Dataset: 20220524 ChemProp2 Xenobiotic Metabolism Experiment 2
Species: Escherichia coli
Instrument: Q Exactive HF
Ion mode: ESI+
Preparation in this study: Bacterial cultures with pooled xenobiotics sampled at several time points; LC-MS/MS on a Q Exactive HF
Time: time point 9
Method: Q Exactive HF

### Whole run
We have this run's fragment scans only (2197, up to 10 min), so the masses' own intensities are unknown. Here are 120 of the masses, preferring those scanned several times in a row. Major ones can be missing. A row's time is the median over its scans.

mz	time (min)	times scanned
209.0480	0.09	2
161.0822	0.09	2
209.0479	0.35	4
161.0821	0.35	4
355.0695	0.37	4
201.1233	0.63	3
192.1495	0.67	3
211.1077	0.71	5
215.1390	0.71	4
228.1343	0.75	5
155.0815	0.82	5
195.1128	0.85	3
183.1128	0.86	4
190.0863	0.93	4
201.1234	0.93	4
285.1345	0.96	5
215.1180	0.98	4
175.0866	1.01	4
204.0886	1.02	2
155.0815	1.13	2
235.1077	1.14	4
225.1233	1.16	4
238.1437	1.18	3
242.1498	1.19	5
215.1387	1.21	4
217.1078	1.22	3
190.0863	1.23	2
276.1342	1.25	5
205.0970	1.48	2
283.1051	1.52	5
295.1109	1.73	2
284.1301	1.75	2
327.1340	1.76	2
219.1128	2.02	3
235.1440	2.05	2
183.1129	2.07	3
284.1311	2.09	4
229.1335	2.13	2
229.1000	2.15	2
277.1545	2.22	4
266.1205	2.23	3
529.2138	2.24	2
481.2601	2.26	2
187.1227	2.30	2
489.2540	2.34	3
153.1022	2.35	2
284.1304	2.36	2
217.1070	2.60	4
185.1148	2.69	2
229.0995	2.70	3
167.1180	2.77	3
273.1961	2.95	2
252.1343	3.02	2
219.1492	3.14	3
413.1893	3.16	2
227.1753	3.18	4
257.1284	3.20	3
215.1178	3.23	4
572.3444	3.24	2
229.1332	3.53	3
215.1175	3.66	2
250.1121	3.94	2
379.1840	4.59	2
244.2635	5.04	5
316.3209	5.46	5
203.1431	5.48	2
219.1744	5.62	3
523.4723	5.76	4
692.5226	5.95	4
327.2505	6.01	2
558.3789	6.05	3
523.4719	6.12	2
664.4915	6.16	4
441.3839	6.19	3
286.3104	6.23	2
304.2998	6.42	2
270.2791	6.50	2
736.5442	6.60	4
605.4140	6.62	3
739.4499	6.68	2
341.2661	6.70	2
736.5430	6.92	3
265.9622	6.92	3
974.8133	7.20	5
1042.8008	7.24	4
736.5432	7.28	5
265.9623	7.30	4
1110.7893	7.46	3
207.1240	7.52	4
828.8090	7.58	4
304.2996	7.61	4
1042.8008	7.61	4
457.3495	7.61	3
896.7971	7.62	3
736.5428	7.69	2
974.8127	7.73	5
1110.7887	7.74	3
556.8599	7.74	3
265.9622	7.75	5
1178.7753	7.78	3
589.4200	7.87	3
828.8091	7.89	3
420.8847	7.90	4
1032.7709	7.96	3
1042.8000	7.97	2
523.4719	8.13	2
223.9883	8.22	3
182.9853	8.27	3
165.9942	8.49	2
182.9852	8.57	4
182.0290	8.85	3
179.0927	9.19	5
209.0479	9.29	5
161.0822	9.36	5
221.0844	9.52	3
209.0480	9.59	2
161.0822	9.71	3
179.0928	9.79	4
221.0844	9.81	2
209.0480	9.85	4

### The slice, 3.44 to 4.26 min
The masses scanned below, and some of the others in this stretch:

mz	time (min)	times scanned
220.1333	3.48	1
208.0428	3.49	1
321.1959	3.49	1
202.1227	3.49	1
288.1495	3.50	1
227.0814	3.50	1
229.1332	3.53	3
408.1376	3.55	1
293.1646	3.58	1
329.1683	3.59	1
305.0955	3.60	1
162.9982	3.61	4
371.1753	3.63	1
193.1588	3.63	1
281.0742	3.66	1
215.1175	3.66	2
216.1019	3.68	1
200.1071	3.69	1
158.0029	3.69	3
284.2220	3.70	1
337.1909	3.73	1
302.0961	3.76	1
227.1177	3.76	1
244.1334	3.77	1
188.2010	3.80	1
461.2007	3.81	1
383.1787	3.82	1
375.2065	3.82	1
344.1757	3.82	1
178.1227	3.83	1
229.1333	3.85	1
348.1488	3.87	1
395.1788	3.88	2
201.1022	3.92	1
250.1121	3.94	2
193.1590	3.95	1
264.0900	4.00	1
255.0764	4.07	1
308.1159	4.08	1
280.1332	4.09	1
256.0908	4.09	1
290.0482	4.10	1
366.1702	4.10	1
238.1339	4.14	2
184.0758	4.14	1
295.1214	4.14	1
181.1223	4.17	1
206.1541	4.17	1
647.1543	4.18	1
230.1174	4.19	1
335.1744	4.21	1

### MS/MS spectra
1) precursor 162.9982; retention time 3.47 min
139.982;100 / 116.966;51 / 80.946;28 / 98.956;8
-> Reads as inorganic or metal-containing ion. Confidence 0.80.

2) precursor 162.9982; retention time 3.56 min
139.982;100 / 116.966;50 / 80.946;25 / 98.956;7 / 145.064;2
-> Reads as inorganic or metal-containing ion. Confidence 0.80.

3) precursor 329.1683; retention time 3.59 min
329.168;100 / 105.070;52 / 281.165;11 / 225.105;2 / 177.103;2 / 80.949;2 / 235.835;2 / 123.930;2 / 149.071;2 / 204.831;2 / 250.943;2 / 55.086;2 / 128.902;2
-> Ion C19H25N2OS+, likely [M+H]+ of C19H24N2OS; structure open. Confidence 0.81.
Fragment ions: 105.070 C8H9+ | 177.103 C10H13N2O+ | 225.105 C11H17N2OS+ | 281.165 C18H21N2O+ loss of CH4S | 329.168 C19H25N2OS+ (precursor)

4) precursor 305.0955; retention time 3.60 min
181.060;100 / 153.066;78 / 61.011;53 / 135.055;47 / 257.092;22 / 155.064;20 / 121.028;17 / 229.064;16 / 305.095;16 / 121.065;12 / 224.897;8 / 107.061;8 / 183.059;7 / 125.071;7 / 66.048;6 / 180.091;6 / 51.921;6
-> Losses from the precursor: CH4S to 257.092. Fragments with one fitting formula: 153.066 C7H9N2O2+, 135.055 C7H7N2O+, 125.071 C6H9N2O+, 121.065 C8H9O+, 107.061 C6H7N2+. Formula: undetermined. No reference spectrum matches.

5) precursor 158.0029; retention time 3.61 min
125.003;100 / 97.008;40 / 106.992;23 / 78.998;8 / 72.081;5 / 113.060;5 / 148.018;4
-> Formula: undetermined. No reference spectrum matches.

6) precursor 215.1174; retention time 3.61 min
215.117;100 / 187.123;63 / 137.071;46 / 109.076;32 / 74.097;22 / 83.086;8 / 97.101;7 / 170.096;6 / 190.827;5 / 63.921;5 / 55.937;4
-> Ion C13H15N2O+, likely [M+H]+ of C13H14N2O; structure open. A better scan would help confirm this. Confidence 0.71.
Fragment ions: 83.086 C6H11+ | 109.076 C6H9N2+ | 137.071 C7H9N2O+ loss of C6H6 | 170.096 C12H12N+ loss of CH3NO | 187.123 C12H15N2+ loss of CO | 215.117 C13H15N2O+ (precursor)

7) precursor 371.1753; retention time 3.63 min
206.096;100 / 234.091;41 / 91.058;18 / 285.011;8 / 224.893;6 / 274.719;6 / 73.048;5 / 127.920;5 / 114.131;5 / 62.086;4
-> Best ion formula, uncertain: C24H23N2O2+. A better scan would help confirm this. Confidence 0.72.
Fragment ions: 206.096 C15H12N+ | 234.091 C16H12NO+

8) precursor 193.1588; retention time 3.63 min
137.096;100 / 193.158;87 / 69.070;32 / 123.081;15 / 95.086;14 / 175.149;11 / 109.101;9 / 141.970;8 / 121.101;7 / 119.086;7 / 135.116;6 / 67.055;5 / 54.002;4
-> [M+H]+ of C13H20O; best candidate, uncertain: Ionone, CC(=O)C=CC1C(C)=CCCC1(C)C. Confidence 0.54.
Ranked candidates for C13H20O [M+H]+: Ionone, CC(=O)C=CC1C(C)=CCCC1(C)C (54%) | Cycloionone, CC1=CC=C2C(C)(C)CCCC2(C)O1 (6%) | none of these (40%)
Fragment ions: 67.055 C5H7+ | 69.070 C5H9+ | 95.086 C7H11+ loss of C6H10O | 109.101 C8H13+ loss of C5H8O | 119.086 C9H11+ loss of C4H10O | 121.101 C9H13+ loss of C4H8O | 123.081 C8H11O+ loss of C5H10 | 135.116 C10H15+ loss of C3H6O | 137.096 C9H13O+ loss of C4H8 | 175.149 C13H19+ loss of H2O | 193.158 C13H21O+ (precursor)

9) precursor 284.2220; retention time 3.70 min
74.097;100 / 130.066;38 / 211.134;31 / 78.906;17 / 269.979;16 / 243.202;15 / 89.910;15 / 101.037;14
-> Best ion formula, uncertain: C16H30NO3+. A better scan would help confirm this. Confidence 0.70.
Fragment ions: 74.097 C4H12N+ | 130.066 C9H8N+

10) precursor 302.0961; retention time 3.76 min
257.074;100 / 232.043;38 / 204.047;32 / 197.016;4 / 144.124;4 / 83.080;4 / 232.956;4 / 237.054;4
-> Losses from the precursor: CH3NO to 257.074. Ranked ion formulas (unconfirmed): C15H16N3O2S+, score 0.74. Top candidate: [M+H]+ of C15H15N3O2S. Assuming C15H16N3O2S+: assigned product ions: 257.074 C14H13N2OS+, 232.043 C12H10NO2S+, 204.047 C11H10NOS+. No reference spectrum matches.

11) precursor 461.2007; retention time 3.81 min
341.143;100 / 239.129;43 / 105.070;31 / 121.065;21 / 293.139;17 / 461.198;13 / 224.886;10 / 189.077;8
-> Fragments with one fitting formula: 121.065 C8H9O+, 105.070 C8H9+. Formula: undetermined. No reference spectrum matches.

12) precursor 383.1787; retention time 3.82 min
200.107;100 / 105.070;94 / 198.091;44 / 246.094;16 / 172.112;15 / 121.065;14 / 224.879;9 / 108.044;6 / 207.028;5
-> Best ion formula, uncertain: C22H27N2O2S+. Confidence 0.73.
Fragment ions: 105.070 C8H9+ | 108.044 C6H6NO+ | 121.065 C8H9O+ | 172.112 C12H14N+ | 198.091 C13H12NO+ | 200.107 C13H14NO+

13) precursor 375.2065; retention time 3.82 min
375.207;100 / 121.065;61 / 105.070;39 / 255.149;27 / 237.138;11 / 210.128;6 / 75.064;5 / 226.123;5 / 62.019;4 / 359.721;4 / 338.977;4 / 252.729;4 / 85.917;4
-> Ion C24H27N2O2+, likely [M+H]+ of C24H26N2O2; structure open. Confidence 0.71.
Fragment ions: 105.070 C8H9+ | 121.065 C8H9O+ | 210.128 C15H16N+ | 226.123 C15H16NO+ | 255.149 C16H19N2O+ | 375.207 C24H27N2O2+ (precursor)

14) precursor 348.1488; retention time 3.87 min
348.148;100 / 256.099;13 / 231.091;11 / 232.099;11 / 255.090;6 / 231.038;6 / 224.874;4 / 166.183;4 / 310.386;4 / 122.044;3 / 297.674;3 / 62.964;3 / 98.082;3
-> The ion is C24H18N3+. A better scan would help confirm this.

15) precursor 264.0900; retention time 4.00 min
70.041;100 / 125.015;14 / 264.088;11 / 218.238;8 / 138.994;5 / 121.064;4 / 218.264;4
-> Best ion formula, uncertain: C13H15ClN3O+. Confidence 0.59.
Fragment ions: 125.015 C7H6Cl+ | 138.994 C7H4ClO+ | 264.088 C13H15ClN3O+ (precursor)

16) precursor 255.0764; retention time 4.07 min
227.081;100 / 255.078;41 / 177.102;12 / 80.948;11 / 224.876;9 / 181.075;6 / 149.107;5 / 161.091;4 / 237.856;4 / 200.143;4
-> Best ion formula, uncertain: C14H11N2O3+. Confidence 0.74.
Fragment ions: 181.075 C12H9N2+ loss of C2H2O3 | 227.081 C13H11N2O2+ loss of CO | 255.078 C14H11N2O3+ (precursor)

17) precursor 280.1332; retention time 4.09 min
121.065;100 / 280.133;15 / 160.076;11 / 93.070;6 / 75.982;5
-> Ion C18H18NO2+, likely [M+H]+ of C18H17NO2; structure open. Confidence 0.88.
Fragment ions: 93.070 C7H9+ | 121.065 C8H9O+ | 160.076 C10H10NO+ | 280.133 C18H18NO2+ (precursor)

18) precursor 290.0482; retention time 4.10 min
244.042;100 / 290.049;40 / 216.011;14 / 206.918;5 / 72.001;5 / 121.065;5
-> Best ion formula, uncertain: C14H12NO4S+. Confidence 0.67.
Fragment ions: 121.065 C8H9O+ | 216.011 C11H6NO2S+ loss of C3H6O2 | 244.042 C13H10NO2S+ loss of CH2O2 | 290.049 C14H12NO4S+ (precursor)

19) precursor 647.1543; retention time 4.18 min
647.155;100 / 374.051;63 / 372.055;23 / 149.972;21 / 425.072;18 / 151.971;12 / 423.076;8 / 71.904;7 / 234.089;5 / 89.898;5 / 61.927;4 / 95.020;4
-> Formula: undetermined. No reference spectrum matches.

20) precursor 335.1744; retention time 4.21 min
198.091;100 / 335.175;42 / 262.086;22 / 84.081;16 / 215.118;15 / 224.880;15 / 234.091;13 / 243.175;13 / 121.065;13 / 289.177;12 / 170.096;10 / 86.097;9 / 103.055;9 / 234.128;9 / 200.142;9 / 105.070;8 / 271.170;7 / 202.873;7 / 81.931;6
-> Fragments with one fitting formula: 170.096 C12H12N+, 121.065 C8H9O+, 105.070 C8H9+, 103.055 C8H7+, 86.097 C5H12N+, 84.081 C5H10N+. Commonly read as 84.081 (lysine or pipecolate immonium), though other structures fit. Ranked ion formulas (unconfirmed): C21H23N2O2+, score 0.23. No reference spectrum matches.

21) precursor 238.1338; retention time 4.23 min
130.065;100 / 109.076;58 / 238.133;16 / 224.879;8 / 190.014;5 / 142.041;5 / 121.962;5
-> Ion C15H16N3+, likely [M+H]+ of C15H15N3; structure open. Confidence 0.92. Class: Indoles and derivatives.
Ranked candidates for C15H15N3 [M+H]+: 6-[2-(1H-indol-6-yl)ethyl]pyridin-2-amine, Nc1cccc(CCc2ccc3cc[nH]c3c2)n1 (34%) | none of these (66%)
Fragment ions: 109.076 C6H9N2+ | 130.065 C9H8N+ | 238.133 C15H16N3+ (precursor)

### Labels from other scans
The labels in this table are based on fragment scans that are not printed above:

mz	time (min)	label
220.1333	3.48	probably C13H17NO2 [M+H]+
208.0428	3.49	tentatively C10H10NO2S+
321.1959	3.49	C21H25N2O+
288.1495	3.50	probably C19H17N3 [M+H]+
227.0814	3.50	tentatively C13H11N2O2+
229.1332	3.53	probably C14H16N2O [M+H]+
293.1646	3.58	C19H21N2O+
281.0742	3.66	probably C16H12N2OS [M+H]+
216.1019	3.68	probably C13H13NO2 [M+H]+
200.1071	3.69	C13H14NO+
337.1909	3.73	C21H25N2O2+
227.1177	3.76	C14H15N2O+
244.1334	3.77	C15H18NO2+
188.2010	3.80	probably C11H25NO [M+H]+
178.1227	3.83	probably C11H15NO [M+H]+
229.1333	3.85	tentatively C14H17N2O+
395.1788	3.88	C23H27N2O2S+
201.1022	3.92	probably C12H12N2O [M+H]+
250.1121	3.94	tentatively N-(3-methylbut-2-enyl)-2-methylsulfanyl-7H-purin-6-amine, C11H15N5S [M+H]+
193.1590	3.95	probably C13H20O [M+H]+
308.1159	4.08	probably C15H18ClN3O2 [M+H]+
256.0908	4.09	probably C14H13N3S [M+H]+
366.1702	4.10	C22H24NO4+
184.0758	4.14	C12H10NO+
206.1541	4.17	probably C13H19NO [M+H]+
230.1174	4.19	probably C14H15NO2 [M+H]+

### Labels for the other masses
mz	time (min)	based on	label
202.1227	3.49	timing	probably [M+H-H2O]+ of the molecule that gives 220.1333 (C13H17NO2)
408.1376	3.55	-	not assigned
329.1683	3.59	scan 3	probably C19H24N2OS [M+H]+
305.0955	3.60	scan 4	not assigned
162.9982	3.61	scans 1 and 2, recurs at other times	probably an inorganic or metal-containing ion (perhaps background, or a peak's tail)
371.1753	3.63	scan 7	tentatively C24H23N2O2+
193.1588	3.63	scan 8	tentatively Ionone, C13H20O [M+H]+
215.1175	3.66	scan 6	probably C13H14N2O [M+H]+
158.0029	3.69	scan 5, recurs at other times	not assigned (perhaps background, or a peak's tail)
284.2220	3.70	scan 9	tentatively C16H30NO3+
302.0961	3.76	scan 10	not assigned
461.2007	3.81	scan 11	not assigned
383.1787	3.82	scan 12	tentatively C22H27N2O2S+
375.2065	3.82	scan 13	probably C24H26N2O2 [M+H]+
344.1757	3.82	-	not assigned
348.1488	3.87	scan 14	probably C24H18N3+
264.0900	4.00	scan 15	tentatively C13H15ClN3O+
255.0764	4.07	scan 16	tentatively C14H11N2O3+
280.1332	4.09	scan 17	probably C18H17NO2 [M+H]+
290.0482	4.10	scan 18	tentatively C14H12NO4S+
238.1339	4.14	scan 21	probably C15H15N3 [M+H]+
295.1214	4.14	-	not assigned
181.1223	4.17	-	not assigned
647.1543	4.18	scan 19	not assigned
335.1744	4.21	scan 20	not assigned

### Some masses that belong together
- At 3.48 min, 2 masses probably come from one molecule, C13H17NO2: 220.1333 [M+H]+ and 202.1227 [M+H-H2O]+.